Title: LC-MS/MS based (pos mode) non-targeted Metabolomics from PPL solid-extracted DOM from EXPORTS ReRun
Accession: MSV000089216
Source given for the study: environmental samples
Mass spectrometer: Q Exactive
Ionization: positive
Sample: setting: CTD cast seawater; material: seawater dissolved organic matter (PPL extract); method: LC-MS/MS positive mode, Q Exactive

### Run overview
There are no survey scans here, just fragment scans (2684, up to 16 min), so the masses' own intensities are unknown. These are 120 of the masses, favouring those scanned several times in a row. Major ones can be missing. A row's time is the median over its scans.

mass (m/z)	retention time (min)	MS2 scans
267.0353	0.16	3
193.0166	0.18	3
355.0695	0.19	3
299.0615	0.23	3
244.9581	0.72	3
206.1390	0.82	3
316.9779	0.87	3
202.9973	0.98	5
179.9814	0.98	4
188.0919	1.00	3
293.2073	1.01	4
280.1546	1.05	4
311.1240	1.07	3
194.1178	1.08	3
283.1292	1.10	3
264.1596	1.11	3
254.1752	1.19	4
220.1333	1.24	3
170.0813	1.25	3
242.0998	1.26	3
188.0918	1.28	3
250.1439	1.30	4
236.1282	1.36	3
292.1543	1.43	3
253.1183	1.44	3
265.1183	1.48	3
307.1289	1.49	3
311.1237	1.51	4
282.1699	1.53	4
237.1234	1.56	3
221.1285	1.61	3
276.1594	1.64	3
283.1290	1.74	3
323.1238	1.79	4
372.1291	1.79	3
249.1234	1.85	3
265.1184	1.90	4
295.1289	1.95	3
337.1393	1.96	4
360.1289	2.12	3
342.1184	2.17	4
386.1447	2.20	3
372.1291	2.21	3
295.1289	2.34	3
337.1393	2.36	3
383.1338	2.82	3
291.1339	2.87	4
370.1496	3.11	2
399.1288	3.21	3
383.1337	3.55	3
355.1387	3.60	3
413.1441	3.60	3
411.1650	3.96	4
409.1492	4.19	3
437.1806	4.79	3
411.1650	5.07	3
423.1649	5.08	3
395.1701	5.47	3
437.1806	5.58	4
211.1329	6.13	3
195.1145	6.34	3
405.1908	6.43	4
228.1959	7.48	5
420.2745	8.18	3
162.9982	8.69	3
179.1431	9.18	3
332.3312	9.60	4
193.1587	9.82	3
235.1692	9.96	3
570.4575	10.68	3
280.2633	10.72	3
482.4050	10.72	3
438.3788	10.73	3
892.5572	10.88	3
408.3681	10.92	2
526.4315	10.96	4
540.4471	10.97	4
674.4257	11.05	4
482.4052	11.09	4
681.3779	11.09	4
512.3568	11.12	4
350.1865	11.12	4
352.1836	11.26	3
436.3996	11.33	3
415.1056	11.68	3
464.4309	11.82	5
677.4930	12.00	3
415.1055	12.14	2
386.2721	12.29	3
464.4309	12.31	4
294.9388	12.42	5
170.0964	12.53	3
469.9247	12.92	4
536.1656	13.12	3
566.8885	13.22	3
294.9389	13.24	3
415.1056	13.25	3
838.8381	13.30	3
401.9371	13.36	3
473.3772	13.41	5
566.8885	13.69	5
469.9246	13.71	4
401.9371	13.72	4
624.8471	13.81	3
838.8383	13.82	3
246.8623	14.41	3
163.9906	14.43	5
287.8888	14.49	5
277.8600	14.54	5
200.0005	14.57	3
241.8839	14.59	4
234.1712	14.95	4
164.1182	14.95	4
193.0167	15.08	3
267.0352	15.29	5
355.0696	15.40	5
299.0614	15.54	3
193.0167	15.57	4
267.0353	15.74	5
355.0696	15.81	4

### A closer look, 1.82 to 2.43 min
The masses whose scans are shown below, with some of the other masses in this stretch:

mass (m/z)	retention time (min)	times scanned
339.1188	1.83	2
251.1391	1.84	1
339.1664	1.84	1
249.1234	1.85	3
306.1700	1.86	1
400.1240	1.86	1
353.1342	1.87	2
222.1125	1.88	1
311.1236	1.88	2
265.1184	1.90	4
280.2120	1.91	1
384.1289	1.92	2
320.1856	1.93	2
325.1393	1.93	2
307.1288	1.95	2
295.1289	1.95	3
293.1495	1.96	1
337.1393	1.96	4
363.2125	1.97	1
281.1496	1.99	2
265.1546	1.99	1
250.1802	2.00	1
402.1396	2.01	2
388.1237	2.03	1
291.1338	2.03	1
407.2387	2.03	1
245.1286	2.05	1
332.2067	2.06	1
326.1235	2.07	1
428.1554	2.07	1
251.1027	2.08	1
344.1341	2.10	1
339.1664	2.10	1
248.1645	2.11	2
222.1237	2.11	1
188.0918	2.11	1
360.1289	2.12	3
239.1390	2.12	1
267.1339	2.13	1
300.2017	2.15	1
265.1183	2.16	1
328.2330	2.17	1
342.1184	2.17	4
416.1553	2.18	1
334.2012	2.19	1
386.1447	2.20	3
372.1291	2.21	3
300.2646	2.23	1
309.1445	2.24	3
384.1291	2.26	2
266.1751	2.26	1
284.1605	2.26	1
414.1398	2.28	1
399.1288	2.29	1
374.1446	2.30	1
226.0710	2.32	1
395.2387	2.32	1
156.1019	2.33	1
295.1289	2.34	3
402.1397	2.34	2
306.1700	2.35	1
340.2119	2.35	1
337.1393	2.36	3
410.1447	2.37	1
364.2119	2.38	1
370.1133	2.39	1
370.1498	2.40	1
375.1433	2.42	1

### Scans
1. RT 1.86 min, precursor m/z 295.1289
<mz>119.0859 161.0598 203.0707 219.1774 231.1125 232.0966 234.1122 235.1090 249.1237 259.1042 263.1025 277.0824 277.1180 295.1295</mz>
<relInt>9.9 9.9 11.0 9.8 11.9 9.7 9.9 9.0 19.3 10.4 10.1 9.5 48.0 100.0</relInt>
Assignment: Composition C14H19N2O5+; not identified further. Confidence 1.00.
Assigned peaks: 119.0859 = C9H11+ loss of C5H8N2O5 | 161.0598 = C10H9O2+ loss of C4H10N2O3 | 203.0707 = C12H11O3+ loss of C2H8N2O2 | 231.1125 = C13H15N2O2+ loss of CH2O2 + H2O | 232.0966 = C13H14NO3+ loss of CH5NO2 | 234.1122 = C13H16NO3+ loss of CH3NO2 | 235.1090 = C12H15N2O3+ loss of C2H4O2 | 249.1237 = C13H17N2O3+ loss of CH2O2 | 263.1025 = C13H15N2O4+ loss of CH4O | 295.1295 = C14H19N2O5+ (precursor)

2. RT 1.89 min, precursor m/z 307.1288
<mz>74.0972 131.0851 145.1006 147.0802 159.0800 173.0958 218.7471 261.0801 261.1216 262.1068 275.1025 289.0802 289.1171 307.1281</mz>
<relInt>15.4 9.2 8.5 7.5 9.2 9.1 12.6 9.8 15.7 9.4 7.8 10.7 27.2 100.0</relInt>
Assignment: Tentative composition C15H19N2O5+.

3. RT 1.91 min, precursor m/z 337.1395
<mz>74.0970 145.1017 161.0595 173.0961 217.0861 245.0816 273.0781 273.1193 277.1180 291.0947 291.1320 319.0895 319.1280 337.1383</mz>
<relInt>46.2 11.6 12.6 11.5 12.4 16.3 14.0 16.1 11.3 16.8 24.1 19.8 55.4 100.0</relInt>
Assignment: Neutral losses: C2H4O2 to 277.1180. Small ions: 173.0961 C12H13O+, 145.1017 C11H13+, 74.0970 C4H12N+.

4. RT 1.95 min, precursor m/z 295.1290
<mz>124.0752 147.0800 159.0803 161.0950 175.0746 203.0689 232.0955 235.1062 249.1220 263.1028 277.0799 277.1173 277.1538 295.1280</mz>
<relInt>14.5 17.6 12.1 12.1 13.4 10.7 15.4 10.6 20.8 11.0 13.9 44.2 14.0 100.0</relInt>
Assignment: Ion C14H19N2O5+, likely [M+H]+ of C14H18N2O5; structure open.

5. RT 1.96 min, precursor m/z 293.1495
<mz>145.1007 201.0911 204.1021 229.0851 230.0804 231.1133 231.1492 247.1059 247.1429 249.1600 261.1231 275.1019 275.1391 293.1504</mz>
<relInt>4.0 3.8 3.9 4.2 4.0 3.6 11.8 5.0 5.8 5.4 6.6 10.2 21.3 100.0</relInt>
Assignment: Tentative composition C15H21N2O4+. Confidence 0.79.
Assigned peaks: 145.1007 = C11H13+ loss of C4H8N2O4 | 201.0911 = C13H13O2+ loss of C2H8N2O2 | 204.1021 = C12H14NO2+ loss of C3H7NO2 | 231.1133 = C13H15N2O2+ loss of C2H6O2 | 231.1492 = C14H19N2O+ loss of CH2O3 | 249.1600 = C14H21N2O2+ loss of CO2 | 261.1231 = C14H17N2O3+ loss of CH4O | 275.1391 = C15H19N2O3+ loss of H2O | 293.1504 = C15H21N2O4+ (precursor)

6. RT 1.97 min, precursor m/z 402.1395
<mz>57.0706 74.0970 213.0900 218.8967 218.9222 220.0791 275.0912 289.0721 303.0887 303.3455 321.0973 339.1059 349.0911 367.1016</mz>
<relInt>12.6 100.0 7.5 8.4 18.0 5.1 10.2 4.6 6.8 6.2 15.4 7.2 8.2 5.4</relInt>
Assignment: Tentative composition C17H24NO10+. Another ion of the same compound would help confirm this. Confidence 0.77.
Assigned peaks: 57.0706 = C4H9+ | 74.0970 = C4H12N+ | 289.0721 = C15H13O6+ | 321.0973 = C16H17O7+

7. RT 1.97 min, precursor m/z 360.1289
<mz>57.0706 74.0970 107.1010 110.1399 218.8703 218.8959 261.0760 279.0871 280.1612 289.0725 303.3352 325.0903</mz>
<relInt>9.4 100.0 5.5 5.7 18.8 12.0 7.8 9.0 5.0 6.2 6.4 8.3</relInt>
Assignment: Tentative composition C15H22NO9+. Confidence 0.80.
Assigned peaks: 57.0706 = C4H9+ | 261.0760 = C14H13O5+ | 279.0871 = C14H15O6+

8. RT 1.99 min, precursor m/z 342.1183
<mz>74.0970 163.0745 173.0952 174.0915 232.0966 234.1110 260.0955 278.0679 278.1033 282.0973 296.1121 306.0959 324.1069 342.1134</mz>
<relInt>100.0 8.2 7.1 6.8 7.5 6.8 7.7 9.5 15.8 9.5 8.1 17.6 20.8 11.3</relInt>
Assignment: Ion C15H20NO8+, likely [M+H]+ of C15H19NO8; structure open. Confidence 0.86.
Assigned peaks: 74.0970 = C4H12N+ | 174.0915 = C11H12NO+ loss of C4H8O7 | 232.0966 = C13H14NO3+ loss of C2H6O5 | 278.1033 = C14H16NO5+ loss of CH2O2 + H2O | 282.0973 = C13H16NO6+ loss of C2H4O2

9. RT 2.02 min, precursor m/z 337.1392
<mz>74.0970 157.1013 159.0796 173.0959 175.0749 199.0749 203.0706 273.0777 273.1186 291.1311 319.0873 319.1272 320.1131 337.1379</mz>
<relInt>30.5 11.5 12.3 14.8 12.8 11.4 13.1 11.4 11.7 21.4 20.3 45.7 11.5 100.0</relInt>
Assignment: Neutral losses: NH3 to 320.1131. Small ions: 157.1013 C12H13+, 74.0970 C4H12N+.

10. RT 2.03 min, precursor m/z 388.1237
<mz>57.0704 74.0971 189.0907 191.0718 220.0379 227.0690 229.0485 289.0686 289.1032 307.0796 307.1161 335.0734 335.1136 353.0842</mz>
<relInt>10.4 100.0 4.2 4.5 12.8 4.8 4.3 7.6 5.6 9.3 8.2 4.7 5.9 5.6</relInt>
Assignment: Tentative composition C16H22NO10+. Another ion of the same compound would help confirm this. Confidence 0.87.
Assigned peaks: 57.0704 = C4H9+ | 74.0971 = C4H12N+ | 189.0907 = C12H13O2+ loss of C4H9NO8 | 191.0718 = C11H11O3+ loss of C5H11NO7 | 220.0379 = C11H8O5+•

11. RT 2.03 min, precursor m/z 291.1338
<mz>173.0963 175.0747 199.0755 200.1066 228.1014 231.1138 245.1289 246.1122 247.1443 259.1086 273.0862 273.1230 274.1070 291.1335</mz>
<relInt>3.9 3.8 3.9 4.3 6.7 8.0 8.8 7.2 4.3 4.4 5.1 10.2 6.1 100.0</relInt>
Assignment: Composition C15H19N2O4+; not identified further. Confidence 0.98.
Assigned peaks: 173.0963 = C12H13O+ loss of C3H6N2O3 | 199.0755 = C13H11O2+ loss of C2H8N2O2 | 200.1066 = C13H14NO+ loss of C2H5NO3 | 231.1138 = C13H15N2O2+ loss of C2H4O2 | 245.1289 = C14H17N2O2+ loss of CH2O2 | 246.1122 = C14H16NO3+ loss of CH3NO | 247.1443 = C14H19N2O2+ loss of CO2 | 259.1086 = C14H15N2O3+ loss of CH4O | 291.1335 = C15H19N2O4+ (precursor)

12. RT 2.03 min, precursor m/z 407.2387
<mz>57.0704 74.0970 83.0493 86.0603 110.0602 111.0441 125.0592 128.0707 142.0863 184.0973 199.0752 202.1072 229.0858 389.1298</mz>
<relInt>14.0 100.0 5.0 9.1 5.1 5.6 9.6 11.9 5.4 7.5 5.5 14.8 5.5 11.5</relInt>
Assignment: Tentative composition C18H35N2O8+. Another ion of the same compound would help confirm this. Confidence 0.69.
Assigned peaks: 57.0704 = C4H9+ | 74.0970 = C4H12N+ | 83.0493 = C5H7O+ | 86.0603 = C4H8NO+ | 110.0602 = C6H8NO+ | 111.0441 = C6H7O2+ | 125.0592 = C7H9O2+ | 128.0707 = C6H10NO2+ | 142.0863 = C7H12NO2+ | 184.0973 = C9H14NO3+ | 199.0752 = C13H11O2+ | 202.1072 = C9H16NO4+

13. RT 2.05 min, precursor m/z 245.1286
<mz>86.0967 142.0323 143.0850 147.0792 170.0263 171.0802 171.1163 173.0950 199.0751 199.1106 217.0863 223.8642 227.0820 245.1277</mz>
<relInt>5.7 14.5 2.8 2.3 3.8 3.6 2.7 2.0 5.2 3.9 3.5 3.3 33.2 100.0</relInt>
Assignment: Tentative composition C14H17N2O2+. This scan alone may not settle the call.

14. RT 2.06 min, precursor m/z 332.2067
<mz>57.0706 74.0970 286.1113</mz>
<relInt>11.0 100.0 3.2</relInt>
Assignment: Small ions: 74.0970 C4H12N+. Candidate ion formulas, none certain: C16H30NO6+, score 0.47.

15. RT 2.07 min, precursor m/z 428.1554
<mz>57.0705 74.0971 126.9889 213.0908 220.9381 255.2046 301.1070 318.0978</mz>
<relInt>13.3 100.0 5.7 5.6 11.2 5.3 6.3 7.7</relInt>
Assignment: Small ions: 74.0971 C4H12N+, 57.0705 C4H9+.

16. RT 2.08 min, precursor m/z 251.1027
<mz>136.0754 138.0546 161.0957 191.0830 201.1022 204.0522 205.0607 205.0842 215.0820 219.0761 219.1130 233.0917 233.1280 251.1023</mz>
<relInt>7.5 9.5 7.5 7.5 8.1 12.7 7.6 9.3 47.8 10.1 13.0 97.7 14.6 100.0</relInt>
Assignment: Composition C12H15N2O4+; not identified further.

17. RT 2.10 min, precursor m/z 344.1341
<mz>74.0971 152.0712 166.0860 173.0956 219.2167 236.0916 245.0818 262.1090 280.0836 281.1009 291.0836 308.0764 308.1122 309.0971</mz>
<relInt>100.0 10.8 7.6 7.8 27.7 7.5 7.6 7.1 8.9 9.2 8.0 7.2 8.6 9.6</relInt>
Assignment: Tentative composition C15H22NO8+. Confidence 0.85.
Assigned peaks: 74.0971 = C4H12N+ | 152.0712 = C8H10NO2+ loss of C7H12O6 | 166.0860 = C9H12NO2+ loss of C6H10O6 | 173.0956 = C12H13O+ loss of C3H9NO7 | 236.0916 = C12H14NO4+ loss of C3H8O4 | 245.0818 = C14H13O4+ | 262.1090 = C14H16NO4+ | 309.0971 = C15H17O7+ loss of H2O + NH3

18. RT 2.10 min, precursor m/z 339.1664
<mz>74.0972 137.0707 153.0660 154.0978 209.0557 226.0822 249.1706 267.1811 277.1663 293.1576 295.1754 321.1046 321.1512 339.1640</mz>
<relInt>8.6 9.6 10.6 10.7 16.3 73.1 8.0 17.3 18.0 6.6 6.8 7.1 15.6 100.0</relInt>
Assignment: Small ions: 154.0978 C7H12N3O+, 153.0660 C7H9N2O2+. Candidate ion formulas, none certain: C15H23N4O5+, score 0.45.

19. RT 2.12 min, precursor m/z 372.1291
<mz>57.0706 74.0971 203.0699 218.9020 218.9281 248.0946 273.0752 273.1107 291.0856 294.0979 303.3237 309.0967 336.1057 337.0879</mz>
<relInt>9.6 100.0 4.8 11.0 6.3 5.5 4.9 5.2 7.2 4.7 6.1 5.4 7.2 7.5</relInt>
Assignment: Tentative composition C16H22NO9+. This scan alone may not settle the call. Confidence 0.80.
Assigned peaks: 57.0706 = C4H9+ | 203.0699 = C12H11O3+ loss of C4H11NO6 | 294.0979 = C14H16NO6+ loss of C2H6O3

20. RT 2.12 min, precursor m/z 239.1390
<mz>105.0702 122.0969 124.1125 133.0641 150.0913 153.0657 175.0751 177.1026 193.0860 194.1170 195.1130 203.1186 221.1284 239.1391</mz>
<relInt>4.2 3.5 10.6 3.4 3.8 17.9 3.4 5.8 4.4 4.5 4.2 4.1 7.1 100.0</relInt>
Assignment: Ion C12H19N2O3+, likely [M+H]+ of C12H18N2O3; structure open. Confidence 0.76.
Assigned peaks: 105.0702 = C8H9+ loss of C4H10N2O3 | 122.0969 = C8H12N+ loss of C4H7NO3 | 124.1125 = C8H14N+ loss of C4H5NO3 | 150.0913 = C9H12NO+ loss of C3H7NO2 | 153.0657 = C7H9N2O2+ loss of C5H10O | 175.0751 = C11H11O2+ | 177.1026 = C10H13N2O+ loss of C2H6O2 | 193.0860 = C11H13O3+ loss of CH6N2 | 195.1130 = C10H15N2O2+ loss of C2H4O | 203.1186 = C12H15N2O+ loss of 2 H2O | 221.1284 = C12H17N2O2+ loss of H2O | 239.1391 = C12H19N2O3+ (precursor)

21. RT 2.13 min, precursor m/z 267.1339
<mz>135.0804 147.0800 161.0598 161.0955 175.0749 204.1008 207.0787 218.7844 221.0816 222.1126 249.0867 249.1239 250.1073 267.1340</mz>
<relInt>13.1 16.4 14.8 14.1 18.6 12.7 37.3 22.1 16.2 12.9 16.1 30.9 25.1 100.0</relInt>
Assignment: Tentative composition C13H19N2O4+. Confidence 0.71.
Assigned peaks: 135.0804 = C9H11O+ loss of C4H8N2O3 | 147.0800 = C10H11O+ loss of C3H8N2O3 | 161.0598 = C10H9O2+ loss of C3H10N2O2 | 175.0749 = C11H11O2+ loss of C2H8N2O2 | 221.0816 = C12H13O4+ loss of CH6N2 | 222.1126 = C12H16NO3+ loss of CH3NO | 249.1239 = C13H17N2O3+ loss of H2O | 250.1073 = C13H16NO4+ loss of NH3 | 267.1340 = C13H19N2O4+ (precursor)

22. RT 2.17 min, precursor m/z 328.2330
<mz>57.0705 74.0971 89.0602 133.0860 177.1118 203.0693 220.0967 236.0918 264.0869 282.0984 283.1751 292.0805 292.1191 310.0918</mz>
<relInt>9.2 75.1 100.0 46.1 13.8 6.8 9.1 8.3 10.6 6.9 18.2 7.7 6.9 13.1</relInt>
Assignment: Tentative composition C14H34NO7+. This scan alone may not settle the call. Confidence 0.76.
Assigned peaks: 57.0705 = C4H9+ | 89.0602 = C4H9O2+ | 133.0860 = C6H13O3+ | 177.1118 = C8H17O4+ | 283.1751 = C12H27O7+ loss of C2H7N

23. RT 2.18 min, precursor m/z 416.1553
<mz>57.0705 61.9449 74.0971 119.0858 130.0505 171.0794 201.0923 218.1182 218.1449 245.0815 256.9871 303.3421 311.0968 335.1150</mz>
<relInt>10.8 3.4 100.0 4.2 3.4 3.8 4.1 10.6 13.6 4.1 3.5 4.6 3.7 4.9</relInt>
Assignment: Small ions: 74.0971 C4H12N+, 57.0705 C4H9+.

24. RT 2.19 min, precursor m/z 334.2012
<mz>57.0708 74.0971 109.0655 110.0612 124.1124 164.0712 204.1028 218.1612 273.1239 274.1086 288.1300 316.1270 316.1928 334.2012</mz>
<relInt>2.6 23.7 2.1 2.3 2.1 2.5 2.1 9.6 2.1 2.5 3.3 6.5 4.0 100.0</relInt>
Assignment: Tentative composition C19H28NO4+. Confidence 0.79.
Assigned peaks: 57.0708 = C4H9+ | 74.0971 = C4H12N+ | 109.0655 = C7H9O+ | 110.0612 = C6H8NO+ | 124.1124 = C8H14N+ | 164.0712 = C9H10NO2+ loss of C10H18O2 | 204.1028 = C12H14NO2+ loss of C7H14O2 | 334.2012 = C19H28NO4+ (precursor)
Candidates, with the chance of each: CCOC(=O)CC1c2ccc(OC(C)C)cc2C(=O)N1CC(C)C as [M+H]+ 0.10 | dipivefrin, CNCC(O)c1ccc(OC(=O)C(C)(C)C)c(OC(=O)C(C)(C)C)c1 as [M+H-H2O]+ 0.07 | Drotebanol, COc1ccc2c(c1OC)C13CCN(C)C(C2)C1(O)CCC(O)C3 as [M+H]+ 0.04 | none of these 0.79

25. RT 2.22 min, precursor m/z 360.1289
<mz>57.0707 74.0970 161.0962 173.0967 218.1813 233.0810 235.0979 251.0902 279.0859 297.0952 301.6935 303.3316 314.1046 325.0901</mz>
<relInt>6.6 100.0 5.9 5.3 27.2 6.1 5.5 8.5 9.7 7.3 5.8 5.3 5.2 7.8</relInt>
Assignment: Tentative composition C15H22NO9+. Confidence 0.80.
Assigned peaks: 57.0707 = C4H9+ | 161.0962 = C11H13O+ loss of C4H9NO8 | 173.0967 = C12H13O+ loss of C3H9NO8 | 233.0810 = C13H13O4+ | 235.0979 = C13H15O4+ loss of C2H7NO5

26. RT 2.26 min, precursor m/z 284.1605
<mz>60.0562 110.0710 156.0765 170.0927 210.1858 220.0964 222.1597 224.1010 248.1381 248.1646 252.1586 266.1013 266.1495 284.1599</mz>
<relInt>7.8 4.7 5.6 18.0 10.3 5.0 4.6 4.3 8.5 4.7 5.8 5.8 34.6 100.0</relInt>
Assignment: Neutral losses: H2O to 266.1495. Small ions: 170.0927 C7H12N3O2+.

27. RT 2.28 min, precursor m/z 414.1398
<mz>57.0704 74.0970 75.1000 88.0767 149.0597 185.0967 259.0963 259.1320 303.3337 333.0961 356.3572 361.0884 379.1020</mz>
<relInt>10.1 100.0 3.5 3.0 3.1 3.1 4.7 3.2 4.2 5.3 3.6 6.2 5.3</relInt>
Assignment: Small ions: 74.0970 C4H12N+, 57.0704 C4H9+.

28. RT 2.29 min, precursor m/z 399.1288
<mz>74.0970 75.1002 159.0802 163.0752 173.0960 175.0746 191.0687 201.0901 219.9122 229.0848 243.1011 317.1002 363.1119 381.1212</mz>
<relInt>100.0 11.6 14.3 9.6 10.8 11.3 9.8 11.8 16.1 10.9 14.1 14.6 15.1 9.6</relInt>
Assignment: Composition C18H23O10+; not identified further. This scan alone may not settle the call.

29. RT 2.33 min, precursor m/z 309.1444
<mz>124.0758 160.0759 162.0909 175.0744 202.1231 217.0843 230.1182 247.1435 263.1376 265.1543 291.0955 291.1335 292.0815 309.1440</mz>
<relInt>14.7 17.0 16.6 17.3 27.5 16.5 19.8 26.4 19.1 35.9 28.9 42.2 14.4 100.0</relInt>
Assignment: Composition C15H21N2O5+; not identified further. This scan alone may not settle the call. Confidence 0.96.
Assigned peaks: 124.0758 = C7H10NO+ loss of C8H11NO4 | 160.0759 = C10H10NO+ loss of C5H11NO4 | 162.0909 = C10H12NO+ loss of C5H9NO4 | 202.1231 = C13H16NO+ loss of C2H5NO4 | 230.1182 = C14H16NO2+ loss of CH5NO3 | 309.1440 = C15H21N2O5+ (precursor)

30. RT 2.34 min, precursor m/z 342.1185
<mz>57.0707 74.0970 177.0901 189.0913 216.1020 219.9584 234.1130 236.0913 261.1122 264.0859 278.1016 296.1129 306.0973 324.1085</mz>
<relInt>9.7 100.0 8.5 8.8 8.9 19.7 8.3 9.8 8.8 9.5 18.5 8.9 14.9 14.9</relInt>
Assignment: Ion C15H20NO8+, likely [M+H]+ of C15H19NO8; structure open. Confidence 0.84.
Assigned peaks: 57.0707 = C4H9+ | 74.0970 = C4H12N+ | 189.0913 = C12H13O2+ loss of C3H7NO6 | 216.1020 = C13H14NO2+ loss of C2H6O6 | 234.1130 = C13H16NO3+ loss of C2H4O5 | 296.1129 = C14H18NO6+ loss of CH2O2 | 306.0973 = C15H16NO6+ loss of 2 H2O | 324.1085 = C15H18NO7+ loss of H2O

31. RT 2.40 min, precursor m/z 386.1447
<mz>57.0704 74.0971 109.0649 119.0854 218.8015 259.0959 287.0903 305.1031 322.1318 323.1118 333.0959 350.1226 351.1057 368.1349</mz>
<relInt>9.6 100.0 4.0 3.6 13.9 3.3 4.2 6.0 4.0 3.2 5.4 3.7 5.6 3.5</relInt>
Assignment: Tentative composition C17H24NO9+. This scan alone may not settle the call. Confidence 0.77.
Assigned peaks: 57.0704 = C4H9+ | 109.0649 = C7H9O+ | 305.1031 = C16H17O6+

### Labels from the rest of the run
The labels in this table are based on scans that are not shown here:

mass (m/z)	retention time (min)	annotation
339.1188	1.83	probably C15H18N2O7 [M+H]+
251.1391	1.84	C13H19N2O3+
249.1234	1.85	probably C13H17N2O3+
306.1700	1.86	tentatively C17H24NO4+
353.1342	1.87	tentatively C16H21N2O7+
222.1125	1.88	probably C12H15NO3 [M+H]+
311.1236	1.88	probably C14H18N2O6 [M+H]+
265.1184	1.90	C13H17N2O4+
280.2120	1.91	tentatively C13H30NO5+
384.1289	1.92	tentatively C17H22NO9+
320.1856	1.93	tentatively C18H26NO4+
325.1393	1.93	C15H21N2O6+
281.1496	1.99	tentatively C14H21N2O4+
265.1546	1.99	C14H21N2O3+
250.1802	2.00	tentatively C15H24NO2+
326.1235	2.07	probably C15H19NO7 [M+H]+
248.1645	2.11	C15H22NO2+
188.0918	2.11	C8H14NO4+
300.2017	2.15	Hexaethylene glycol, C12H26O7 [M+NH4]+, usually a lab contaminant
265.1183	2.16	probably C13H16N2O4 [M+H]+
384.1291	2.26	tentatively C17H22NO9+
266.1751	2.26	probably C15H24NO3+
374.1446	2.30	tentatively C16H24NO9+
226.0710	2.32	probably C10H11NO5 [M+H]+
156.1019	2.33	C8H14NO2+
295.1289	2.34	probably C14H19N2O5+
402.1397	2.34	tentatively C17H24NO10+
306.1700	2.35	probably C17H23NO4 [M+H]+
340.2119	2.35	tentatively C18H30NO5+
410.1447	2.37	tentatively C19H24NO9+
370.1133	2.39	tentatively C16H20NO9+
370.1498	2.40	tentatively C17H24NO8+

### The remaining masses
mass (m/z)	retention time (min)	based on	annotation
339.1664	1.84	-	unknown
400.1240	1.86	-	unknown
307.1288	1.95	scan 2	tentatively C15H19N2O5+
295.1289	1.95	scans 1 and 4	probably C14H18N2O5 [M+H]+
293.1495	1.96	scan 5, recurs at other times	tentatively C15H21N2O4+ (perhaps background, or a peak's tail)
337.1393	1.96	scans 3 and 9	unknown
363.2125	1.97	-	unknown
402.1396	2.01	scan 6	tentatively C17H24NO10+
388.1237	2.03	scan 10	tentatively C16H22NO10+
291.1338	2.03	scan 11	C15H19N2O4+
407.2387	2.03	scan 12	tentatively C18H35N2O8+
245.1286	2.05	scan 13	tentatively C14H17N2O2+
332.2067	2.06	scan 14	unknown
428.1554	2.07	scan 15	unknown
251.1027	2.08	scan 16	probably C12H15N2O4+
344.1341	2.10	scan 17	tentatively C15H22NO8+
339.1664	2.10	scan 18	unknown
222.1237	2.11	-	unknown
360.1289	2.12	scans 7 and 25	tentatively C15H22NO9+
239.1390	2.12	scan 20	probably C12H18N2O3 [M+H]+
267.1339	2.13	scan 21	tentatively C13H19N2O4+
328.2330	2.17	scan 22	tentatively C14H34NO7+
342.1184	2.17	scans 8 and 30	probably C15H19NO8 [M+H]+
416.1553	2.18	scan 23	unknown
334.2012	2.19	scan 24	tentatively C19H28NO4+
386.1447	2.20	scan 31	tentatively C17H24NO9+
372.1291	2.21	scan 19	tentatively C16H22NO9+
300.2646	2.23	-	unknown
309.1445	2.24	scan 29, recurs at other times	probably C15H21N2O5+ (perhaps background, or a peak's tail)
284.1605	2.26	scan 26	unknown
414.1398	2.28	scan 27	unknown
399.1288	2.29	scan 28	probably C18H23O10+
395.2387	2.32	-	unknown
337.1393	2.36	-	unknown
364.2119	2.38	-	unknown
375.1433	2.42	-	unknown